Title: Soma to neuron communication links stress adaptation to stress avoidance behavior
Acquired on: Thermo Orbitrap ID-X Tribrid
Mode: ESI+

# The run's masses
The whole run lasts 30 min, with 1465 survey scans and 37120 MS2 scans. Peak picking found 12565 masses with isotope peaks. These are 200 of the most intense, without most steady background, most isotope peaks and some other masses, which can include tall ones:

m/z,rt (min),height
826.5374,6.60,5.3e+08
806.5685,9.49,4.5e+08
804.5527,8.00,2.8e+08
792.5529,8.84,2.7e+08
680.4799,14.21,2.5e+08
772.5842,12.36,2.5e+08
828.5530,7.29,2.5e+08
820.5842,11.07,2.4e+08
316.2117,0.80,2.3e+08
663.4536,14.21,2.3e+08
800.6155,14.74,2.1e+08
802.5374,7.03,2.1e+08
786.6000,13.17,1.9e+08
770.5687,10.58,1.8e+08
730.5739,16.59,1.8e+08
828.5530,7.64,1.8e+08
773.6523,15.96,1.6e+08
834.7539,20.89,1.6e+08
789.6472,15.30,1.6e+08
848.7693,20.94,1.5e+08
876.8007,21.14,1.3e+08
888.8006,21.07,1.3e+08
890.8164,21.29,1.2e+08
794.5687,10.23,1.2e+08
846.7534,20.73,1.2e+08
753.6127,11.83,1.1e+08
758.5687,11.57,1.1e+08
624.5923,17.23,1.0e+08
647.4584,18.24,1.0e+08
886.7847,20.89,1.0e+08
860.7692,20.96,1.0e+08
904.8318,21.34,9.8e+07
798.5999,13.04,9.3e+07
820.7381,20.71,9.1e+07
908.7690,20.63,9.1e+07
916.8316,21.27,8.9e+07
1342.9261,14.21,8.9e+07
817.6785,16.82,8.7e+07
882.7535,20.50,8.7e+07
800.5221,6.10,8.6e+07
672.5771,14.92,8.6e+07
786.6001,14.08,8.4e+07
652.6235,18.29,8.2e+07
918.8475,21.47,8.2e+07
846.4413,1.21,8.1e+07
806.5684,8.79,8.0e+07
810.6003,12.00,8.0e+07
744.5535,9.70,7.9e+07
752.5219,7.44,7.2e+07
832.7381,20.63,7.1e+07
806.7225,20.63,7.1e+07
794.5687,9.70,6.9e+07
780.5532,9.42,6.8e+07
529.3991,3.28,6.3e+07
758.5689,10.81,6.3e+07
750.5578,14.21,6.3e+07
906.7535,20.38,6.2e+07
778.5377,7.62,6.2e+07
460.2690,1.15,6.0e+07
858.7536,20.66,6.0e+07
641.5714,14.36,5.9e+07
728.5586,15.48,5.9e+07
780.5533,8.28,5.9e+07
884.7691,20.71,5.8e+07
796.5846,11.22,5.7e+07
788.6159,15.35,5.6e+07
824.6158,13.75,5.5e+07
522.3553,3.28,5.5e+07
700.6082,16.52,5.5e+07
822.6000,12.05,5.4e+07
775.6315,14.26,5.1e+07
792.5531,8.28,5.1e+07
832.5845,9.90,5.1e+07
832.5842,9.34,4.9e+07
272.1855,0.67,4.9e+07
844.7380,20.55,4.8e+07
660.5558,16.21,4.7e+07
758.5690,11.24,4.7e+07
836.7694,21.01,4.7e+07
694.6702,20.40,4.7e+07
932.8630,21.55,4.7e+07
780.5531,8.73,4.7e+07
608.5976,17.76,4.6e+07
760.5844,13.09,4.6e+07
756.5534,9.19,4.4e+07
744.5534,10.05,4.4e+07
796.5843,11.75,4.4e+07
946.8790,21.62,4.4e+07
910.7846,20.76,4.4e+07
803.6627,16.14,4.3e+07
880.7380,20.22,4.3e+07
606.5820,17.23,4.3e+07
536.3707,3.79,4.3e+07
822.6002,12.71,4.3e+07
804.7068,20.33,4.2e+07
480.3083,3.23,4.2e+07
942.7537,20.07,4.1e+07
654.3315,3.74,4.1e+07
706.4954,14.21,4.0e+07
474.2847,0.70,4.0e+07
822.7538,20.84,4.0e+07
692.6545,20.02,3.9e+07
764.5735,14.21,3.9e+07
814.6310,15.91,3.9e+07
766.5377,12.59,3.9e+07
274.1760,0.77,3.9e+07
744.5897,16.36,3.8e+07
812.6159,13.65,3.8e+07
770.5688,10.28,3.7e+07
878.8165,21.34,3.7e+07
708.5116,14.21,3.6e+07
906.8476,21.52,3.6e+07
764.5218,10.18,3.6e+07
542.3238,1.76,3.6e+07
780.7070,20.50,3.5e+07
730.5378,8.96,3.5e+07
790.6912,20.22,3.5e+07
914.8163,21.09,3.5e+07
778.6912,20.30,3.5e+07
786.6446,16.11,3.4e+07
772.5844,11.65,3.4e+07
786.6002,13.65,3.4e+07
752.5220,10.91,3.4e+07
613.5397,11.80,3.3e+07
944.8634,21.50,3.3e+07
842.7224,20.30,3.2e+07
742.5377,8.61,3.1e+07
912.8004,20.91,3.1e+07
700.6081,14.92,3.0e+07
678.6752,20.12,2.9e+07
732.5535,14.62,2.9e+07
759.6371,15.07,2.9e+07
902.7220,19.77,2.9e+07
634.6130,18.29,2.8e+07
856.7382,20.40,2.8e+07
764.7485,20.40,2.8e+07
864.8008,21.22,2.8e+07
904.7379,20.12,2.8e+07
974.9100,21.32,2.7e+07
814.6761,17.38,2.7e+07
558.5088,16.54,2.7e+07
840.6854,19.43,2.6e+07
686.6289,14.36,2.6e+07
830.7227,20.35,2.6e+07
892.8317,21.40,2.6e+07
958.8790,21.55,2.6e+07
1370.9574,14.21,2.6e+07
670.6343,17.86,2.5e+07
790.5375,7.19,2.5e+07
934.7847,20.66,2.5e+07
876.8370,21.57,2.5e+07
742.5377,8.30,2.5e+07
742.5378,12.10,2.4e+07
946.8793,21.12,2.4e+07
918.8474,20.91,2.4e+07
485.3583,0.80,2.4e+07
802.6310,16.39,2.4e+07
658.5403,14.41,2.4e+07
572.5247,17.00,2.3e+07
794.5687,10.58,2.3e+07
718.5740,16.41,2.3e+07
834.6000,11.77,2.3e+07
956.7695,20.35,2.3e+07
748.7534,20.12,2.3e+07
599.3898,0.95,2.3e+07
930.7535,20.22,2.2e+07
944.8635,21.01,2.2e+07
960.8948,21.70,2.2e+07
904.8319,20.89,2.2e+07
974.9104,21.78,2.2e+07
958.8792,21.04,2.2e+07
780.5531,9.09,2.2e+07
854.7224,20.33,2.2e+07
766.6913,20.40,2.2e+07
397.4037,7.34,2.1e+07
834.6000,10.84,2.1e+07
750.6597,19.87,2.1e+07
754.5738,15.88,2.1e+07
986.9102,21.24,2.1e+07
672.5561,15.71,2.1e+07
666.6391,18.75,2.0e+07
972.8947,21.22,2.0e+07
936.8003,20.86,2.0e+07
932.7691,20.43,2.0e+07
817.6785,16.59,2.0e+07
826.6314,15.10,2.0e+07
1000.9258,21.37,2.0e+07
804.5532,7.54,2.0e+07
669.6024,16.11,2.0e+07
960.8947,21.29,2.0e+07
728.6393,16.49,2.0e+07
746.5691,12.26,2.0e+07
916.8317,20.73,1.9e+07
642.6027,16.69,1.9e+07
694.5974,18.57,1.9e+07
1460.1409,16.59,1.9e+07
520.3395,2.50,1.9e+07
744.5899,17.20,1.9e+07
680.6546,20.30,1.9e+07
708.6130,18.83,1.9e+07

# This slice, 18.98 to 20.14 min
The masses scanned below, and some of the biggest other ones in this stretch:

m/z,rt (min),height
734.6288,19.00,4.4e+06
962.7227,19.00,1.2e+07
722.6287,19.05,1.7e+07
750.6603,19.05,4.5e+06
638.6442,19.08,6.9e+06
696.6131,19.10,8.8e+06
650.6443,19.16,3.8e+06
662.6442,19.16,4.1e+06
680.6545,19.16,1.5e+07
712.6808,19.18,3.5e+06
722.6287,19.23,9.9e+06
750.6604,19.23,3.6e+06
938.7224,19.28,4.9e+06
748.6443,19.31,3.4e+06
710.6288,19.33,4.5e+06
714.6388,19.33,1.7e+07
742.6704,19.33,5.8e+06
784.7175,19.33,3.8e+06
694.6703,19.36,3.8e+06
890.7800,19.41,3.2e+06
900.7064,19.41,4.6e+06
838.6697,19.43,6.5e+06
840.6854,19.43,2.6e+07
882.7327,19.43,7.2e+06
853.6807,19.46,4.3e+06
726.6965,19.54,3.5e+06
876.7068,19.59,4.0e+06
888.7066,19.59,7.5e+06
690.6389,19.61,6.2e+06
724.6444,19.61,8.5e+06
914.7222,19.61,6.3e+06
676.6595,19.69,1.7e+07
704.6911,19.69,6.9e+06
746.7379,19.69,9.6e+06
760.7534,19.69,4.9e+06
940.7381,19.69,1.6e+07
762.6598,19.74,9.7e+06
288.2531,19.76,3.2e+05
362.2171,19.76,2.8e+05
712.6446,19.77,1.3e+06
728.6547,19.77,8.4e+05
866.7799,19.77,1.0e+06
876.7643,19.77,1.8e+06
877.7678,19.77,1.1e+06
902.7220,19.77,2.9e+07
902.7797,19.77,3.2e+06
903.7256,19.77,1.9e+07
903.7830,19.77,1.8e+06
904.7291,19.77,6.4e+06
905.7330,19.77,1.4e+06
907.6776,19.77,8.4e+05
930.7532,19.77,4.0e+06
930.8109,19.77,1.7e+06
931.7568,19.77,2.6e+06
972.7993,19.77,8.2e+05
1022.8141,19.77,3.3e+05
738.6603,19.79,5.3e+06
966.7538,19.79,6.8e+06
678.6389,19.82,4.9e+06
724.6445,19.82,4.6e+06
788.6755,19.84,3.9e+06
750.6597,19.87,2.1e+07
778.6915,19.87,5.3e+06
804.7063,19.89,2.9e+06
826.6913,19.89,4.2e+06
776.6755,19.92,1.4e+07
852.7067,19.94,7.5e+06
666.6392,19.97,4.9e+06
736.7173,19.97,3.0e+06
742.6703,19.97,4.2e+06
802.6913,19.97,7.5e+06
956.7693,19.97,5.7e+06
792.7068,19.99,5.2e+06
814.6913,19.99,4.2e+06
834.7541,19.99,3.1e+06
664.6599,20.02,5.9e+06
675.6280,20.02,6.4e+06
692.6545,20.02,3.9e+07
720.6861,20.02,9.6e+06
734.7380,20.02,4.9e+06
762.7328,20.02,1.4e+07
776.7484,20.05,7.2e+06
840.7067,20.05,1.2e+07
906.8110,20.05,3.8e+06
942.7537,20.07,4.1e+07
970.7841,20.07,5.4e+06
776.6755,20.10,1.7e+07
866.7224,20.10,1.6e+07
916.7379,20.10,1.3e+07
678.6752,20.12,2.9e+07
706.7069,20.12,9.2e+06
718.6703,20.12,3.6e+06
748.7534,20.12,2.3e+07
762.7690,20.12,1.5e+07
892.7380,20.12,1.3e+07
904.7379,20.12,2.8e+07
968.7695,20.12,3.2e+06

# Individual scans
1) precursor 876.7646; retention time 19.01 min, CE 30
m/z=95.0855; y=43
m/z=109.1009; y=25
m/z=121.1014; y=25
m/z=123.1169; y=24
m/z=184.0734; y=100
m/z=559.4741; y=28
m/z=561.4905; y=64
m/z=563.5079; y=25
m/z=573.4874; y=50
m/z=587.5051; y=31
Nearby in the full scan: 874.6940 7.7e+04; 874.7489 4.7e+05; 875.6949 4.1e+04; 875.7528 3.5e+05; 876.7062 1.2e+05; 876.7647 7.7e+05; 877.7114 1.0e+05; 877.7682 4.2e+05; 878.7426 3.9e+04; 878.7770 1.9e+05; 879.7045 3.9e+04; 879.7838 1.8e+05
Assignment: Low-mass fragments fit 123.1169 C9H15+, 121.1014 C9H13+, 109.1009 C8H13+, 95.0855 C7H11+. No formula scored well. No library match.

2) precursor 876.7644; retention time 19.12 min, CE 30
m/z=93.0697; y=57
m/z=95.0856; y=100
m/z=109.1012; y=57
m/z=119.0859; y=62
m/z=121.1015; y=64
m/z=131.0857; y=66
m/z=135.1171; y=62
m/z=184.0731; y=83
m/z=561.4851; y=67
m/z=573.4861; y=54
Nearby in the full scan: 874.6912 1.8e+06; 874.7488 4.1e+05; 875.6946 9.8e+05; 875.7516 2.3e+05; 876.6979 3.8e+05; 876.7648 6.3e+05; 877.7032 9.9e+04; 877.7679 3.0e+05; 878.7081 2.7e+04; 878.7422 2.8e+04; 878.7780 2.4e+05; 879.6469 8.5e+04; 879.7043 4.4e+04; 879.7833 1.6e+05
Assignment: Low-mass fragments fit 109.1012 C8H13+, 95.0856 C7H11+, 93.0697 C7H9+. No formula scored well. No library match.

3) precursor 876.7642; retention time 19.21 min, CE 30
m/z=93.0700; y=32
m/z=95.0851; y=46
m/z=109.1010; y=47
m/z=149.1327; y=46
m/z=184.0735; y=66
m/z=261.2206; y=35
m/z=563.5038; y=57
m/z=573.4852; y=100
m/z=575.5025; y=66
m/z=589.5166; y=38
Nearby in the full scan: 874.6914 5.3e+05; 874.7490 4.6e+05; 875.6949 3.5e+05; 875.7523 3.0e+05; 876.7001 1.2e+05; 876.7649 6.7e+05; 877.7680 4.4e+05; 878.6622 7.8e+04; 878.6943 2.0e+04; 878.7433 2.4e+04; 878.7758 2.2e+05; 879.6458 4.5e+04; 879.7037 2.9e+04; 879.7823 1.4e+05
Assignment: Low-mass fragments fit 109.1010 C8H13+, 95.0851 C7H11+, 93.0700 C7H9+. No formula scored well. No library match.

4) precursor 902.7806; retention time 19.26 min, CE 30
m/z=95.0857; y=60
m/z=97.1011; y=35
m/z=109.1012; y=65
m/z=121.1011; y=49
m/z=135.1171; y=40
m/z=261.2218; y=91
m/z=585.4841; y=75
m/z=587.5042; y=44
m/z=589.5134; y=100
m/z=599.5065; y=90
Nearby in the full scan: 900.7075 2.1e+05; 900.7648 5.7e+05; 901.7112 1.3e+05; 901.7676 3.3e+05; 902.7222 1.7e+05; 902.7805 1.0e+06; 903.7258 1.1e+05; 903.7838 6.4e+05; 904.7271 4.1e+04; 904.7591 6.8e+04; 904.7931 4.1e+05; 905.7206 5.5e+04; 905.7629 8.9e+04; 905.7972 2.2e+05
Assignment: Composition C56H104NO7+; not identified further.

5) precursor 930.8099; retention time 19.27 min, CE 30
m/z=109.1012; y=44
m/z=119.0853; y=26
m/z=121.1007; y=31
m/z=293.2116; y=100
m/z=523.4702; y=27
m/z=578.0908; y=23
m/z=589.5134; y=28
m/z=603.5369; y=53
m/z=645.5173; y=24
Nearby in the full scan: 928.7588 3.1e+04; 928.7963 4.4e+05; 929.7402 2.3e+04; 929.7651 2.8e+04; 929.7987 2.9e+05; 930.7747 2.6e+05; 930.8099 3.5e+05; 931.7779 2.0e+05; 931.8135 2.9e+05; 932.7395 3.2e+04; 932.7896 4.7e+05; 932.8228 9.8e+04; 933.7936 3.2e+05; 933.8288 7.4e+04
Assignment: Low-mass fragments fit 121.1007 C9H13+, 119.0853 C9H11+, 109.1012 C8H13+. No formula scored well. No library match.

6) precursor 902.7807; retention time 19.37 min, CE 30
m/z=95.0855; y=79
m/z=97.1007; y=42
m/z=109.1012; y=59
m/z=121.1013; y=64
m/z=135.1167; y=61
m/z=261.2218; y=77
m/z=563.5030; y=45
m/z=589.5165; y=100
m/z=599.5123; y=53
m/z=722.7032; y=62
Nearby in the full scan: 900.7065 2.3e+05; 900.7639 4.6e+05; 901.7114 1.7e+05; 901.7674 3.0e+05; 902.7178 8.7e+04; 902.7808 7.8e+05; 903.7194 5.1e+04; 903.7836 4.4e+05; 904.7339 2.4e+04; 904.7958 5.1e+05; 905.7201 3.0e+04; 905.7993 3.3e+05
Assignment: Composition C56H104NO7+; not identified further. A better scan would help confirm this.
Peak assignments: 589.5165 C38H69O4+; 563.5030 C36H67O4+; 135.1167 C10H15+; 121.1013 C9H13+; 109.1012 C8H13+; 97.1007 C7H13+; 95.0855 C7H11+

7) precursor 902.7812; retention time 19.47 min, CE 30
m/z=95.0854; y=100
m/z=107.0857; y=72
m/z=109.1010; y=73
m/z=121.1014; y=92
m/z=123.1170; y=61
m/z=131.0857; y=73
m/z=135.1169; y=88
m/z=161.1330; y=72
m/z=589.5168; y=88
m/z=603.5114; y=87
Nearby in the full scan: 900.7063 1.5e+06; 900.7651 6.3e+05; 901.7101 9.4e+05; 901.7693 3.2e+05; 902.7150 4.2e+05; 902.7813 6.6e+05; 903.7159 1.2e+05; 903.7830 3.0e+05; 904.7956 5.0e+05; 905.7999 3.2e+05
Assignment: Composition C56H104NO7+; not identified further.
Peak assignments: 589.5168 C38H69O4+; 161.1330 C12H17+; 135.1169 C10H15+; 131.0857 C10H11+; 123.1170 C9H15+; 121.1014 C9H13+; 109.1010 C8H13+; 107.0857 C8H11+; 95.0854 C7H11+

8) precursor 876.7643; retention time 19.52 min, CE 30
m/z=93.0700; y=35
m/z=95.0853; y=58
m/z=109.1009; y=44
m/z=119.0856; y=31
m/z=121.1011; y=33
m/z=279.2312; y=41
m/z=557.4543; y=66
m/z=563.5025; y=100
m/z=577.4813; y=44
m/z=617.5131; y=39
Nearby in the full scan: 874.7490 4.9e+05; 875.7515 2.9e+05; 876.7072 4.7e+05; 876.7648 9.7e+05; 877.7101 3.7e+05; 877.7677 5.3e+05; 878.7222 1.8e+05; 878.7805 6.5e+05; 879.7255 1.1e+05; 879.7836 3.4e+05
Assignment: Composition C54H102NO7+; not identified further. Likely class: Glycerolipids.
Peak assignments: 617.5131 C39H69O5+; 577.4813 C36H65O5+; 563.5025 C36H67O4+; 279.2312 C18H31O2+; 121.1011 C9H13+; 119.0856 C9H11+; 109.1009 C8H13+; 95.0853 C7H11+; 93.0700 C7H9+

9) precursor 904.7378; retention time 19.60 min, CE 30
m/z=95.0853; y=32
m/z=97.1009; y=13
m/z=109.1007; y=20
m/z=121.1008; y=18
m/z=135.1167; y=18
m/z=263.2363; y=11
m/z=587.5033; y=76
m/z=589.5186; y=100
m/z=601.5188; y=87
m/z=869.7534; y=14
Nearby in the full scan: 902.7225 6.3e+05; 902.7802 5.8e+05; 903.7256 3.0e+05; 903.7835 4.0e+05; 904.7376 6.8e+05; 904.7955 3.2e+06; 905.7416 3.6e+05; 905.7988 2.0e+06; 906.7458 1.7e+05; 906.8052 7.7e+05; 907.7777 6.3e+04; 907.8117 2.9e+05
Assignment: Tentative composition C58H98NO6+. The spectrum may be mixed.
Peak assignments: 601.5188 C39H69O4+; 589.5186 C38H69O4+; 587.5033 C38H67O4+; 263.2363 C18H31O+; 135.1167 C10H15+; 121.1008 C9H13+; 109.1007 C8H13+; 97.1009 C7H13+; 95.0853 C7H11+

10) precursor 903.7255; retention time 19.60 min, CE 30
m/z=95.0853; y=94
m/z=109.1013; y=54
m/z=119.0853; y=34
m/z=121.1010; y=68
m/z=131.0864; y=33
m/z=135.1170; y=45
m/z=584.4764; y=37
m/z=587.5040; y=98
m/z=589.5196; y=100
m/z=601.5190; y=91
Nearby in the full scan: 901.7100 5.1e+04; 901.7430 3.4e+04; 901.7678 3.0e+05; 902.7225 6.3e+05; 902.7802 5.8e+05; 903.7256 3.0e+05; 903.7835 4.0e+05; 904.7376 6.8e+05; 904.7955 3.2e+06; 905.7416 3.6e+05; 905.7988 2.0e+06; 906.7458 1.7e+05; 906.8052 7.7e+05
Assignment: Composition C58H96NO6+; not identified further. Likely class: Glycerolipids. The selected precursor is its M+1 isotope peak. The spectrum may be mixed.

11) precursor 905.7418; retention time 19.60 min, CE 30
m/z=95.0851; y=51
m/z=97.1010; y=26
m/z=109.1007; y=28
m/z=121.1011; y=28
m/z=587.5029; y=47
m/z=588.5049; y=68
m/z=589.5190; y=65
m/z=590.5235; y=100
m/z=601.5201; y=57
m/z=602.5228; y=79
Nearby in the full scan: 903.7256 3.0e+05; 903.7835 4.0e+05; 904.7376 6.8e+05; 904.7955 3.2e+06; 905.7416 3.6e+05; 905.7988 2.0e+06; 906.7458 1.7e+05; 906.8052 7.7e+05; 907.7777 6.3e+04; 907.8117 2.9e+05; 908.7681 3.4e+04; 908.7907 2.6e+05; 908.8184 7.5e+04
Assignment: Tentative composition C58H98NO6+. The selected precursor is its M+1 isotope peak. The spectrum may be mixed.

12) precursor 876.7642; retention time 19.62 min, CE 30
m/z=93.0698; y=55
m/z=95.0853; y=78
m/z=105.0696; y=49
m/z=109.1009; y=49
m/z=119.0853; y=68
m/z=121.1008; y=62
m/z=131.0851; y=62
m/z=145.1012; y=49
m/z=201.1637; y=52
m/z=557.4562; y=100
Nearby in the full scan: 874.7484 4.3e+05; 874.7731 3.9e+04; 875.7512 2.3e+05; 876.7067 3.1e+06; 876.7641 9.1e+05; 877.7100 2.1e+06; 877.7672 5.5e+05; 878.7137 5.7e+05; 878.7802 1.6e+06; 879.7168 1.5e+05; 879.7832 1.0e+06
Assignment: Composition C54H102NO7+; not identified further. A better scan would help confirm this. The spectrum may be mixed.
Peak assignments: 201.1637 C15H21+; 145.1012 C11H13+; 131.0851 C10H11+; 121.1008 C9H13+; 119.0853 C9H11+; 109.1009 C8H13+; 105.0696 C8H9+; 95.0853 C7H11+; 93.0698 C7H9+

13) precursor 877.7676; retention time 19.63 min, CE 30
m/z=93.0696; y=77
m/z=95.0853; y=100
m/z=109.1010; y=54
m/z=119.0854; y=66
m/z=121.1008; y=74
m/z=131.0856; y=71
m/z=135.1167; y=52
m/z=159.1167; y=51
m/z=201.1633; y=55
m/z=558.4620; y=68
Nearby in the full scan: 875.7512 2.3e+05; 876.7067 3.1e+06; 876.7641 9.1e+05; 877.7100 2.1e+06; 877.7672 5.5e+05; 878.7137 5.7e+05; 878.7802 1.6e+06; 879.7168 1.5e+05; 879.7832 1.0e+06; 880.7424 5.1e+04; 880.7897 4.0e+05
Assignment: Tentative composition C54H102NO7+. The selected precursor is its M+1 isotope peak. The spectrum may be mixed.

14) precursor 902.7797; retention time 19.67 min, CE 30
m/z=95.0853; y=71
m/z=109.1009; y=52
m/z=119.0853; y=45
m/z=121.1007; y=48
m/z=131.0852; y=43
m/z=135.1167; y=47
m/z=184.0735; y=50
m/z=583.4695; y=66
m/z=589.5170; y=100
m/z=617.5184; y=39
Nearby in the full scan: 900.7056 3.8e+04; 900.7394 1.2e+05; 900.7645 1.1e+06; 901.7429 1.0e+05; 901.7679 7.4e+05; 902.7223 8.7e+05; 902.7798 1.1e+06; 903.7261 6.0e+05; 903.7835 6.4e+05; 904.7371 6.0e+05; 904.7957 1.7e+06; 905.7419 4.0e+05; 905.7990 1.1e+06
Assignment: Low-mass fragments fit 135.1167 C10H15+, 131.0852 C10H11+, 121.1007 C9H13+, 119.0853 C9H11+, 109.1009 C8H13+, 95.0853 C7H11+. No formula scored well. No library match. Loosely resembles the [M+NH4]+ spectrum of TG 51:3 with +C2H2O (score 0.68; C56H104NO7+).

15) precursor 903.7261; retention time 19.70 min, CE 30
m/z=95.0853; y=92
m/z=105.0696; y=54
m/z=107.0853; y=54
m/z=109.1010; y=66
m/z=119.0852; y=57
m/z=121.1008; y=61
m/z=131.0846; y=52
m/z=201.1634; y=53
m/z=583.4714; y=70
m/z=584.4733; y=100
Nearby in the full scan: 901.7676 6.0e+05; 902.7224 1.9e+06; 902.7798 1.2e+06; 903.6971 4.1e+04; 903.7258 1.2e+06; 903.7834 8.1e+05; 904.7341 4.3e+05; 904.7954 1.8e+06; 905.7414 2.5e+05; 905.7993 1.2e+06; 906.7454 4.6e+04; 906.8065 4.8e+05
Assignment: Composition C58H96NO6+; not identified further. The selected precursor is its M+1 isotope peak.

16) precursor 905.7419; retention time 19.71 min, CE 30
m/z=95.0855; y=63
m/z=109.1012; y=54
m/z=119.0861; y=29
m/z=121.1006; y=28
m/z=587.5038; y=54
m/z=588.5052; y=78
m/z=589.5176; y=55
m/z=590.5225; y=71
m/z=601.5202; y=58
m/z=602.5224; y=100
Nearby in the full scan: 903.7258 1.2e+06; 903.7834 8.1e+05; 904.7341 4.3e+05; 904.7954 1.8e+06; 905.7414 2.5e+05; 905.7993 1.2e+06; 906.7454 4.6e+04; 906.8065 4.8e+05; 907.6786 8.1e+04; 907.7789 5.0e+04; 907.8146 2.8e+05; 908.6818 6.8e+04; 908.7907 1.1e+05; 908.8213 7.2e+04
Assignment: Composition C58H98NO6+; not identified further. The selected precursor is its M+1 isotope peak. The spectrum may be mixed.

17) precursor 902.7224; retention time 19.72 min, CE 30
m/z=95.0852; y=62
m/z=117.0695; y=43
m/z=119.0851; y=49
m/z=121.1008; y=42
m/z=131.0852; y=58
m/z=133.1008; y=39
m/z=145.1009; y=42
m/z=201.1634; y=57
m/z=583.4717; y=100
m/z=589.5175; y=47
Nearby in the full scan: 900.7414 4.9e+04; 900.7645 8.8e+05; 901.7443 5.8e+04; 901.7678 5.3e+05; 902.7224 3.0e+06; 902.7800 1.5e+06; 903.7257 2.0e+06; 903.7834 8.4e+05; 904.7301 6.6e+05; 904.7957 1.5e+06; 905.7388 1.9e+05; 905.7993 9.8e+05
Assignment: [M+NH4]+ of TG 55:10, C58H92O6 (rule-based lipid annotation). Only the total of carbons and double bonds is known.
Peak assignments: 589.5175 C38H69O4+; 583.4717 C38H63O4+; 201.1634 C15H21+; 145.1009 C11H13+; 133.1008 C10H13+; 131.0852 C10H11+; 121.1008 C9H13+; 119.0851 C9H11+; 117.0695 C9H9+; 95.0852 C7H11+

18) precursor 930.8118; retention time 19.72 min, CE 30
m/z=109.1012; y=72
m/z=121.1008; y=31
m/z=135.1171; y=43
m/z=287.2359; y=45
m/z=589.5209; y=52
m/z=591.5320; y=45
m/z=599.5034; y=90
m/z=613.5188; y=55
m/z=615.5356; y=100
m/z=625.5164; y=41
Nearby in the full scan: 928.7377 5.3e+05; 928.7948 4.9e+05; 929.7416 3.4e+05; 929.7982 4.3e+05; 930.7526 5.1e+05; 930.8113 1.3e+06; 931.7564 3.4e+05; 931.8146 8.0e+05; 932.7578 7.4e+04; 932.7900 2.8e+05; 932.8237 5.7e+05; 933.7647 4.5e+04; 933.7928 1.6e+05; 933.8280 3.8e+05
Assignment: Composition C58H108NO7+; not identified further.
Peak assignments: 613.5188 C40H69O4+; 599.5034 C39H67O4+; 591.5320 C38H71O4+; 287.2359 C20H31O+; 135.1171 C10H15+; 121.1008 C9H13+; 109.1012 C8H13+

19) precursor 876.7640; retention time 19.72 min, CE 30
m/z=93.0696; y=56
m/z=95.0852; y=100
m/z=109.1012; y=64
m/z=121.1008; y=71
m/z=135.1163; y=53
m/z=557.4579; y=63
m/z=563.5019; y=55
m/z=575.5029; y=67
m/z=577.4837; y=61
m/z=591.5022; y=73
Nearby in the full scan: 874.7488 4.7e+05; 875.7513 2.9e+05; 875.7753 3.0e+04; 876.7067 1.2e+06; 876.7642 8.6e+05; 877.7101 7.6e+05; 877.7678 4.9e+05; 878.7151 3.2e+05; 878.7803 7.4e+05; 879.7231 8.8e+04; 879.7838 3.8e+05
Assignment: Composition C54H102NO7+; not identified further. A better scan would help confirm this. The spectrum may be mixed.
Peak assignments: 575.5029 C37H67O4+; 563.5019 C36H67O4+; 135.1163 C10H15+; 121.1008 C9H13+; 109.1012 C8H13+; 95.0852 C7H11+; 93.0696 C7H9+

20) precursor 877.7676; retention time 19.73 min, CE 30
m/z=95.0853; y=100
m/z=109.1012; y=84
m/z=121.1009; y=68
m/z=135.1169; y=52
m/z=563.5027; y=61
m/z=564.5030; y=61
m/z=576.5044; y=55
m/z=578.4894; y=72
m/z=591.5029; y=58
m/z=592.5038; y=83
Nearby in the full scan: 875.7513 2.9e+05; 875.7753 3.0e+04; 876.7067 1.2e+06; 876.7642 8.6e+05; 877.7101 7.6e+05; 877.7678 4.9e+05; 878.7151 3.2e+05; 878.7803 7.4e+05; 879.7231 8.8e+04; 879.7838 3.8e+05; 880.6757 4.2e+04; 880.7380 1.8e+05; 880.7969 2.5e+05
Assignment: Composition C54H102NO7+; not identified further. Likely class: Glycerolipids. The selected precursor is its M+1 isotope peak. The spectrum may be mixed.

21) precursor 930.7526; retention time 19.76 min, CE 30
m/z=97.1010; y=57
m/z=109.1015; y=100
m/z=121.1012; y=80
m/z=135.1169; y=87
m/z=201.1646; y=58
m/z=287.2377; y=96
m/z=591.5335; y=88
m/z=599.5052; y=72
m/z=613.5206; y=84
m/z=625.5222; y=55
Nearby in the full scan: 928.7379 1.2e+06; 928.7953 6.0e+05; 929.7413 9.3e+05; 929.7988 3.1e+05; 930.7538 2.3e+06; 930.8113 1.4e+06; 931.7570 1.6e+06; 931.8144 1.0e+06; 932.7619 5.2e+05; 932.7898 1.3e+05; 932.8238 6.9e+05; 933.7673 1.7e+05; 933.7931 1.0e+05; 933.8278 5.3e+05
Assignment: Composition C55H105KNO7+; not identified further. This ion alone may not settle the call.
Peak assignments: 591.5335 C38H71O4+; 135.1169 C10H15+; 121.1012 C9H13+; 109.1015 C8H13+; 97.1010 C7H13+

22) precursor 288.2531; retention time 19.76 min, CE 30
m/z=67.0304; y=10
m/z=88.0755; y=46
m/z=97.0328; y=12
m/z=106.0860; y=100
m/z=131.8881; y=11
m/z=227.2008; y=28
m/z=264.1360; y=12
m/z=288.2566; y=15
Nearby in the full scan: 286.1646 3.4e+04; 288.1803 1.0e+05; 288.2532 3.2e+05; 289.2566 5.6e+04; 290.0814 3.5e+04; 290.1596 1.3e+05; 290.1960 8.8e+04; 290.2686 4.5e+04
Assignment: [M+H]+ of C16H33NO3: Lauryl diethanolamide, CCCCCCCCCCCC(=O)N(CCO)CCO, or an isomer much like it. Likely class: Fatty Acyls.
Peak assignments: 227.2008 C14H27O2+ loss of C2H7NO; 106.0860 C4H12NO2+; 88.0755 C4H10NO+
Ranked candidates for C16H33NO3 [M+H]+: Lauryl diethanolamide, CCCCCCCCCCCC(=O)N(CCO)CCO (0.16); something else (0.84)

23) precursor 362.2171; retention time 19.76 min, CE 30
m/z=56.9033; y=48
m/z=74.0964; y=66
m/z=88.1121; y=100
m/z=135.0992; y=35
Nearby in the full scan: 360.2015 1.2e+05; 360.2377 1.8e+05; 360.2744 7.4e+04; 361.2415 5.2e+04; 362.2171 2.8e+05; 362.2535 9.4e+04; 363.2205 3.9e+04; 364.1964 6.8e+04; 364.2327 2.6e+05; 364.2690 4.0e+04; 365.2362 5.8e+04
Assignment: Tentative composition C17H32NO7+. A better scan would help confirm this.
Peak assignments: 88.1121 C5H14N+; 74.0964 C4H12N+
Ranked candidates for C17H28O7 [M+NH4]+: [6-oxo-6-(2-prop-2-enoyloxyethoxy)hexyl] 6-hydroxyhexanoate, C=CC(=O)OCCOC(=O)CCCCCOC(=O)CCCCCO (0.19); something else (0.81)

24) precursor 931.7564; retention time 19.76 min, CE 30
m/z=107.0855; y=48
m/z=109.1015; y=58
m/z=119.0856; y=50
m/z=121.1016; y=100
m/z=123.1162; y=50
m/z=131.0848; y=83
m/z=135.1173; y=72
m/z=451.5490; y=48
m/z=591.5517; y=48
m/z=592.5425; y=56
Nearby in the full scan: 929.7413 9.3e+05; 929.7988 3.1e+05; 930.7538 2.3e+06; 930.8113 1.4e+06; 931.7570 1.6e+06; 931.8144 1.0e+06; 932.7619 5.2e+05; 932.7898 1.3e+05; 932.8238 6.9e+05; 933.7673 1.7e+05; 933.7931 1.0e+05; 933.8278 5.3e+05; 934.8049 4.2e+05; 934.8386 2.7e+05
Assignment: Tentative composition C60H100NO6+. The selected precursor is its M+1 isotope peak.

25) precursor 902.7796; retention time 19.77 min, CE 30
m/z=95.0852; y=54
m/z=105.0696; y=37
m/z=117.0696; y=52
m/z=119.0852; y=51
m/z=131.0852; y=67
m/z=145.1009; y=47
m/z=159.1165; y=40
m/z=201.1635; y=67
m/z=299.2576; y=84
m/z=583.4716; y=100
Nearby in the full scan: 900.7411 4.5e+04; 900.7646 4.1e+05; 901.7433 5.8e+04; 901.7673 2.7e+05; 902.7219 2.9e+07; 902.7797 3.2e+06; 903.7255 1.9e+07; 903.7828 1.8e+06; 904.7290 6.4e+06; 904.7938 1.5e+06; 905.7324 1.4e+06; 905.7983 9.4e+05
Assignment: Low-mass fragments fit 159.1165 C12H15+, 145.1009 C11H13+, 131.0852 C10H11+, 119.0852 C9H11+, 117.0696 C9H9+, 105.0696 C8H9+, 95.0852 C7H11+. No formula scored well. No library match. The spectrum may be mixed.

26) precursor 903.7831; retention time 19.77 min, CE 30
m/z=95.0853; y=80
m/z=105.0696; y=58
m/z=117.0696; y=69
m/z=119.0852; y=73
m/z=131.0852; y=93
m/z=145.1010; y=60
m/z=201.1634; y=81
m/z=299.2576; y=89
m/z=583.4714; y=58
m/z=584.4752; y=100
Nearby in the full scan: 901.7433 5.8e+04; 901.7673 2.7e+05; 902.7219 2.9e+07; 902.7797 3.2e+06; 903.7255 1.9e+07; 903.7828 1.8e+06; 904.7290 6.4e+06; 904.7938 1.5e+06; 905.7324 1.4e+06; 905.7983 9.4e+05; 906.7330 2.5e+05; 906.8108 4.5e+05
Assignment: Tentative composition C56H104NO7+. The selected precursor is its M+1 isotope peak. The spectrum may be mixed.

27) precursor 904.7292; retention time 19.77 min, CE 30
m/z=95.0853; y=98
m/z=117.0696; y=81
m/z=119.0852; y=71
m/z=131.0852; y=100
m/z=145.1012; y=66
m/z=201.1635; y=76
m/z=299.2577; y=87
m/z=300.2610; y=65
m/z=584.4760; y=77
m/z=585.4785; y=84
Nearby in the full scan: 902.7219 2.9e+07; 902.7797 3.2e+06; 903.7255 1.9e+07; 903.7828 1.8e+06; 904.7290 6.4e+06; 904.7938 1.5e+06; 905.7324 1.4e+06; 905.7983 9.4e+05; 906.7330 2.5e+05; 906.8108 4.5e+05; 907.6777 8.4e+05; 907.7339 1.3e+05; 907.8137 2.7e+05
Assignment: Tentative composition C58H96NO6+. The selected precursor is its M+2 isotope peak.

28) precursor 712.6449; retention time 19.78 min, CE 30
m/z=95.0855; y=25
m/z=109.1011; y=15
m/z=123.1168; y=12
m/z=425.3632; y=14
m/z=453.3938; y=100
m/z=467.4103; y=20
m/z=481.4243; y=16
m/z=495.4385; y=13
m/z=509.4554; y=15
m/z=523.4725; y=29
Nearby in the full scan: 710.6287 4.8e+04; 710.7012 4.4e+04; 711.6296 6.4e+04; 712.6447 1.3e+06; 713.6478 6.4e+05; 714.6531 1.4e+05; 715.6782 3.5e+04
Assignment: [M+NH4]+ of TG 40:0, C43H82O6 (rule-based lipid annotation).
Peak assignments: 509.4554 C32H61O4+; 495.4385 C31H59O4+; 481.4243 C30H57O4+; 453.3938 C28H53O4+; 123.1168 C9H15+; 109.1011 C8H13+; 95.0855 C7H11+

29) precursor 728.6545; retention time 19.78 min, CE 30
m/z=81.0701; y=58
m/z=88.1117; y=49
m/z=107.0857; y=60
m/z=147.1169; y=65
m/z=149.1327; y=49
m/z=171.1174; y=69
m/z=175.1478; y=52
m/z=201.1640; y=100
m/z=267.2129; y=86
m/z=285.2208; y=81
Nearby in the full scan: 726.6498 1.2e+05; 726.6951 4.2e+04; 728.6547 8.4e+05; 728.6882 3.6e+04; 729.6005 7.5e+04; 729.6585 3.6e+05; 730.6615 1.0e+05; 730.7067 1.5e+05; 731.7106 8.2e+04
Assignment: Tentative composition C47H86NO4+. A better scan would help confirm this.
Peak assignments: 285.2208 C20H29O+; 201.1640 C15H21+; 175.1478 C13H19+; 171.1174 C13H15+; 149.1327 C11H17+; 147.1169 C11H15+; 107.0857 C8H11+; 81.0701 C6H9+

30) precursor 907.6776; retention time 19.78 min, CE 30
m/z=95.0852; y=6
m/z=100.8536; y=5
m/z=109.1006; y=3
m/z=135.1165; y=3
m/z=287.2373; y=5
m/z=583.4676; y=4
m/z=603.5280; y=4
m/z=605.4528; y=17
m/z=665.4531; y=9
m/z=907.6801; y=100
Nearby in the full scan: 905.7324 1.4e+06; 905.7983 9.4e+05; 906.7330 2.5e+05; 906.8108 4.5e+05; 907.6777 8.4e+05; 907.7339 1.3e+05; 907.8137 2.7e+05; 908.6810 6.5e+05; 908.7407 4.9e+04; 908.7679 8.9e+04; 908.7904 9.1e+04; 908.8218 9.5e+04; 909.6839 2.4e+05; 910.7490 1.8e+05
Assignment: Elutes with scan 17, and together they fit one molecule, C58H92O6, as [M+NH4]+ there and [M+Na]+ here. So this ion is probably C58H92NaO6+.
Peak assignments: 907.6801 C58H92NaO6+ (precursor); 665.4531 C43H62NaO4+; 605.4528 C38H62NaO4+; 583.4676 C36H64NaO4+; 135.1165 C10H15+; 109.1006 C8H13+; 95.0852 C7H11+

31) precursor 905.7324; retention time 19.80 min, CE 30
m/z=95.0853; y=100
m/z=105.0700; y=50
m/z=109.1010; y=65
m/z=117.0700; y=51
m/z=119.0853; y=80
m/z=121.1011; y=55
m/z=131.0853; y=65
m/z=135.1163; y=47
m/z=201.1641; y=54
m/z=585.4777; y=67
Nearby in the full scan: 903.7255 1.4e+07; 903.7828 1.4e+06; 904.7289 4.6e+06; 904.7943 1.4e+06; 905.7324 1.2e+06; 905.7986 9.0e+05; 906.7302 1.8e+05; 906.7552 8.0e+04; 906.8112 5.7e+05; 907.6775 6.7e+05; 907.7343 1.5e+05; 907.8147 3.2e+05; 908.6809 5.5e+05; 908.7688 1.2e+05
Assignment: Tentative composition C57H97N2O6+. This ion alone may not settle the call.
Peak assignments: 585.4777 C40H61N2O+; 201.1641 C15H21+; 135.1163 C10H15+; 131.0853 C10H11+; 121.1011 C9H13+; 119.0853 C9H11+; 117.0700 C9H9+; 109.1010 C8H13+; 105.0700 C8H9+; 95.0853 C7H11+

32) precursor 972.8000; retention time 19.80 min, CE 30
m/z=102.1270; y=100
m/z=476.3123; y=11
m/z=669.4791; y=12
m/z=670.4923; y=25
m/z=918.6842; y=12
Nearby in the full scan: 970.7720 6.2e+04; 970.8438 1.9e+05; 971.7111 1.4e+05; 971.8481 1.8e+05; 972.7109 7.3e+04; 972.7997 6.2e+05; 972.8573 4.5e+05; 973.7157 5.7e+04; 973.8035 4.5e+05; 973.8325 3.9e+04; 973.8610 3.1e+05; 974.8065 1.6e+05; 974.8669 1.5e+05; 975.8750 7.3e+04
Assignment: Tentative composition C63H106NO6+.
Peak assignments: 670.4923 C45H66O4+•; 476.3123 C28H44O6+•

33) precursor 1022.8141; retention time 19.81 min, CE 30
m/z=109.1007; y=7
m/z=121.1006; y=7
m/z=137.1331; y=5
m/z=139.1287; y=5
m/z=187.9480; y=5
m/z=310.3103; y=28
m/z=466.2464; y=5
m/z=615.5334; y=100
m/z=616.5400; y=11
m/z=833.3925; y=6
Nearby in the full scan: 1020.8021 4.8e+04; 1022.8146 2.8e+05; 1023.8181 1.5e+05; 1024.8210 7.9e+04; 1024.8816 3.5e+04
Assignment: Low-mass fragments fit 121.1006 C9H13+, 109.1007 C8H13+. No formula scored well. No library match.

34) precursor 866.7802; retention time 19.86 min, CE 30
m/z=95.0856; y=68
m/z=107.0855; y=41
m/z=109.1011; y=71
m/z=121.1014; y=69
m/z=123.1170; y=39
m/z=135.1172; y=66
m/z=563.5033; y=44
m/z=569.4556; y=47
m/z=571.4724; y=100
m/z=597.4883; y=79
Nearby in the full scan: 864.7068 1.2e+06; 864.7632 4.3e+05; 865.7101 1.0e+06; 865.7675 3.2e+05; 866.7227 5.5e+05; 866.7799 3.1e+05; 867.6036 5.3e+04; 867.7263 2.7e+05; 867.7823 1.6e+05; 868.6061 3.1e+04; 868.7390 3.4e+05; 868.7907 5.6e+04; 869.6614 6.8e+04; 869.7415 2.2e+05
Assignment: Tentative composition C53H104NO7+. This spectrum alone may not be enough to confirm it. The spectrum may be mixed.
Peak assignments: 563.5033 C36H67O4+; 135.1172 C10H15+; 123.1170 C9H15+; 121.1014 C9H13+; 109.1011 C8H13+; 107.0855 C8H11+; 95.0856 C7H11+

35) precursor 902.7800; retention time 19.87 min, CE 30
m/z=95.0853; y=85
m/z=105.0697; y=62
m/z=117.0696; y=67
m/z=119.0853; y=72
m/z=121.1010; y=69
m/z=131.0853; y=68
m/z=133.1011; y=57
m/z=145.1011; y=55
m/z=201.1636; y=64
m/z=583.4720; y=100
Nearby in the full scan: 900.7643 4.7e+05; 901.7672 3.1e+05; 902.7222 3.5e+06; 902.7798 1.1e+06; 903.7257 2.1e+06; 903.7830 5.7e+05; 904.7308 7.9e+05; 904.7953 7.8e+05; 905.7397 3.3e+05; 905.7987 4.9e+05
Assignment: Composition C56H104NO7+; not identified further. A better scan would help confirm this. The spectrum may be mixed.
Peak assignments: 201.1636 C15H21+; 145.1011 C11H13+; 133.1011 C10H13+; 131.0853 C10H11+; 121.1010 C9H13+; 119.0853 C9H11+; 117.0696 C9H9+; 105.0697 C8H9+; 95.0853 C7H11+

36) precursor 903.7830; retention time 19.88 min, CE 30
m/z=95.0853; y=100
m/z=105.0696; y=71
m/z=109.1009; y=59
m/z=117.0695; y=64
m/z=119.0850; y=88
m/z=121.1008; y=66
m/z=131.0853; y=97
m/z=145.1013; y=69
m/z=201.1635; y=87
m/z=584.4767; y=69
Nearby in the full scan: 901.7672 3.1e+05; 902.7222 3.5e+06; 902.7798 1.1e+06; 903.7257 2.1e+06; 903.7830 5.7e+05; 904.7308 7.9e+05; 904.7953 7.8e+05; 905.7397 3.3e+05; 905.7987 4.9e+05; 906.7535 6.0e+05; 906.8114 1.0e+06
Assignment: Tentative composition C56H104NO7+. The spectrum may be mixed.

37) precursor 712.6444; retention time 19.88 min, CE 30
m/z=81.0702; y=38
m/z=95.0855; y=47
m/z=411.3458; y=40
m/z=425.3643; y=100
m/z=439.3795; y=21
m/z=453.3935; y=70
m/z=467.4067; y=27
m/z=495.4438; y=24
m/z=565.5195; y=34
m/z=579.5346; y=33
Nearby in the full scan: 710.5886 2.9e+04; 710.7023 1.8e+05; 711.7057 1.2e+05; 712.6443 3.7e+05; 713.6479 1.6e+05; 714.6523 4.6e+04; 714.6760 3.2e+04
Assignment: Composition C43H86NO6+; not identified further. Likely class: Glycerolipids.
Peak assignments: 579.5346 C37H71O4+; 565.5195 C36H69O4+; 453.3935 C28H53O4+; 411.3458 C25H47O4+; 95.0855 C7H11+; 81.0702 C6H9+

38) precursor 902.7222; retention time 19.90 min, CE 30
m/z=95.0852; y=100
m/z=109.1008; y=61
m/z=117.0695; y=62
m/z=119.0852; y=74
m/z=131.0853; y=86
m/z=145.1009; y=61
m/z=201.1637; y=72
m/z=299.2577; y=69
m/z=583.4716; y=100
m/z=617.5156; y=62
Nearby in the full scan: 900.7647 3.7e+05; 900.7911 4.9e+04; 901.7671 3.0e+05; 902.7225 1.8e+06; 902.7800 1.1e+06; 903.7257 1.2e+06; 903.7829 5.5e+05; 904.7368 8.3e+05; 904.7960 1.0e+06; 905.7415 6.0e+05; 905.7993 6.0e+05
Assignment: Composition C58H96NO6+; not identified further.
Peak assignments: 617.5156 C42H67NO2+•; 583.4716 C38H63O4+; 299.2577 C18H35O3+; 201.1637 C15H21+; 145.1009 C11H13+; 131.0853 C10H11+; 119.0852 C9H11+; 117.0695 C9H9+; 109.1008 C8H13+; 95.0852 C7H11+

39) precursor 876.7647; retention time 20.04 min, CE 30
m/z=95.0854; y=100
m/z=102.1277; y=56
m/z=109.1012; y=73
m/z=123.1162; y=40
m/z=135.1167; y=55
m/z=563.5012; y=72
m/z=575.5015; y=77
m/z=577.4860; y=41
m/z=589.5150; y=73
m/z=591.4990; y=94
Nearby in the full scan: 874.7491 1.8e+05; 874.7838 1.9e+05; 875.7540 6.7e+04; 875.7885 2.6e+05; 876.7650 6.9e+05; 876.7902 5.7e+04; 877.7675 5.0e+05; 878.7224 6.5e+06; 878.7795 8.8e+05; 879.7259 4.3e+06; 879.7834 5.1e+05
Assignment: Composition C54H102NO7+; not identified further. Likely class: Glycerolipids.
Peak assignments: 575.5015 C37H67O4+; 563.5012 C36H67O4+; 135.1167 C10H15+; 123.1162 C9H15+; 109.1012 C8H13+; 95.0854 C7H11+

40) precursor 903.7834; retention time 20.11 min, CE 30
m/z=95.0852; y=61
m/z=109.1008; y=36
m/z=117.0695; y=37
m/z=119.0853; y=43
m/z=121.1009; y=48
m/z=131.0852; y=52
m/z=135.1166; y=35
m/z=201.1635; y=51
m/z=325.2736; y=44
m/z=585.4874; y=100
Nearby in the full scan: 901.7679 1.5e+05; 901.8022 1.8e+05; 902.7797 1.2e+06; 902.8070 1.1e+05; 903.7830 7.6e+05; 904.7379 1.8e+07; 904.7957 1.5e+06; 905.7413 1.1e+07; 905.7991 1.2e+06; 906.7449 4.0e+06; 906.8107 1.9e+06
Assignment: Tentative composition C56H104NO7+.

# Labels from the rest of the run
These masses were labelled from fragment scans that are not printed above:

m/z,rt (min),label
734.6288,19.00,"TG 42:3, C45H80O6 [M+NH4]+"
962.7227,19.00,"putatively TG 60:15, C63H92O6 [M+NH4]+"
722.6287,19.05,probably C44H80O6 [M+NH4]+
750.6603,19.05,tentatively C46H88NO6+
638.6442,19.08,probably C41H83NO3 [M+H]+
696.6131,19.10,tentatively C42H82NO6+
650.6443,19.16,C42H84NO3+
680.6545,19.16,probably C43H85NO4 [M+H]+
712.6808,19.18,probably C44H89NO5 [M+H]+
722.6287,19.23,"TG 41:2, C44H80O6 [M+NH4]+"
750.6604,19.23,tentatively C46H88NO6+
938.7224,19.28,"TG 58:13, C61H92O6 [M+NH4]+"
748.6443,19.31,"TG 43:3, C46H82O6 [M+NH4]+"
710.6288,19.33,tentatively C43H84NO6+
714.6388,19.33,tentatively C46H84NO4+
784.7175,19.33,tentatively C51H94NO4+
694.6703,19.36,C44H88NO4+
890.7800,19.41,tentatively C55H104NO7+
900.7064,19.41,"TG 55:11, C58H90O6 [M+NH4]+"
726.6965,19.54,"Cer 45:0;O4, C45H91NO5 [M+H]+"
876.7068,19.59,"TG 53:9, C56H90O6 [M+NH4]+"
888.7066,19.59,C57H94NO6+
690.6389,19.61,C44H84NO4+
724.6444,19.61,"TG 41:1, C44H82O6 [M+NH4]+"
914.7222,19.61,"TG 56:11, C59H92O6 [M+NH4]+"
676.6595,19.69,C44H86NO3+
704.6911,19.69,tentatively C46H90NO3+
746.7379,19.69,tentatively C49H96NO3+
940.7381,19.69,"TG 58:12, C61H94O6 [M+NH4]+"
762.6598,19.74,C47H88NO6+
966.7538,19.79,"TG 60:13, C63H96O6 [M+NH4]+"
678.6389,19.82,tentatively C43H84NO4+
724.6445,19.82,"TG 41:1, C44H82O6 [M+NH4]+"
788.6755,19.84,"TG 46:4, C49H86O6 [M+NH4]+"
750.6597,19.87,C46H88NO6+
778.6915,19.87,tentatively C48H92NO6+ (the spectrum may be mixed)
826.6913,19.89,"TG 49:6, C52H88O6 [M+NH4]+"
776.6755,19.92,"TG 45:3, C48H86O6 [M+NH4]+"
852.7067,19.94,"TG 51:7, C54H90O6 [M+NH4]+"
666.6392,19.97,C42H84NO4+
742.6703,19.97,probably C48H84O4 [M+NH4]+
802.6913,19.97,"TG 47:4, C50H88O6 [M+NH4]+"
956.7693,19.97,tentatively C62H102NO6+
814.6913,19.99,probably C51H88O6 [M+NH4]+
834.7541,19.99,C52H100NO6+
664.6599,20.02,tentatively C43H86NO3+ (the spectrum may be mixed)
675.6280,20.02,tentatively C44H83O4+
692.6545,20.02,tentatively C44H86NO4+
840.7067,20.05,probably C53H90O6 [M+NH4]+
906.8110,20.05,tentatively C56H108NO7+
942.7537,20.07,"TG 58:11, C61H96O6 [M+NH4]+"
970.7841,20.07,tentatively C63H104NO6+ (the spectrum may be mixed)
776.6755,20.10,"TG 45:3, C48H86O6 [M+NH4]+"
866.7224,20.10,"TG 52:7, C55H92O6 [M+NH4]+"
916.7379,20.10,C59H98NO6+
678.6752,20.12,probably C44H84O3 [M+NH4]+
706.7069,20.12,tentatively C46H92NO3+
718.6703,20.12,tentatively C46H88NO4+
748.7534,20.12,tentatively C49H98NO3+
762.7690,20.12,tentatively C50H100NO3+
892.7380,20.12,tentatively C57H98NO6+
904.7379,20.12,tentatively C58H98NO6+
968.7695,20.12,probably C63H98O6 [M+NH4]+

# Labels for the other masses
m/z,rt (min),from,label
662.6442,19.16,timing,probably [M+H-H2O]+ of the molecule that gives 680.6545 (C43H85NO4)
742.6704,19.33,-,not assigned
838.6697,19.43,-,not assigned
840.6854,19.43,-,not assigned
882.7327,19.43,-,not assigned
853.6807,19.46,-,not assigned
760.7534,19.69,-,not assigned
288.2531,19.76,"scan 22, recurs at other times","Lauryl diethanolamide or an isomer, C16H33NO3 [M+H]+, usually a lab contaminant (perhaps background, or a peak's tail)"
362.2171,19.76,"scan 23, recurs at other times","tentatively C17H32NO7+ (perhaps background, or a peak's tail)"
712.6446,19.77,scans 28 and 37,"TG 40:0, C43H82O6 [M+NH4]+"
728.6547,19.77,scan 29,tentatively C47H86NO4+
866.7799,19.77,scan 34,tentatively C53H104NO7+ (the spectrum may be mixed)
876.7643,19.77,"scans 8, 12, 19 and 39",C54H102NO7+
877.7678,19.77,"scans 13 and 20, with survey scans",probably an isotope peak of 876.7643
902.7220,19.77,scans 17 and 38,"TG 55:10, C58H92O6 [M+NH4]+"
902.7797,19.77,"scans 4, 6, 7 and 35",probably C56H104NO7+
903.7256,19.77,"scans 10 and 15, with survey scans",probably an isotope peak of 902.7220
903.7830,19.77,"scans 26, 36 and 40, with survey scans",probably an isotope peak of 902.7797
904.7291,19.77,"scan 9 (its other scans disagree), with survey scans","probably an isotope peak of 902.7220, and not the ion that its scan alone suggests"
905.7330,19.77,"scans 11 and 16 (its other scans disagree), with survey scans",probably an isotope peak of 902.7220
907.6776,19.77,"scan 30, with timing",probably [M+Na]+ of the molecule that gives 902.7220 (TG 55:10)
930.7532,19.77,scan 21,probably C55H105KNO7+
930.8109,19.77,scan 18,C58H108NO7+
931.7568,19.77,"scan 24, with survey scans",probably an isotope peak of 930.7532
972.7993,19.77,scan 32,tentatively C63H106NO6+
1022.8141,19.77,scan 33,not assigned
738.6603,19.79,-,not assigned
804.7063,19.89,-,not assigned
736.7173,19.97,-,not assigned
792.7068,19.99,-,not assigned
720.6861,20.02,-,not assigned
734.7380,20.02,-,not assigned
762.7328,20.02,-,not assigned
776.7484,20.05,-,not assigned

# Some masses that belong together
- At 19.16 min, 2 masses probably come from one molecule, C43H85NO4: 680.6545 [M+H]+ and 662.6442 [M+H-H2O]+.
- At 19.77 min, 2 masses probably come from one molecule, TG 55:10 (C58H92O6): 902.7220 [M+NH4]+ and 907.6776 [M+Na]+.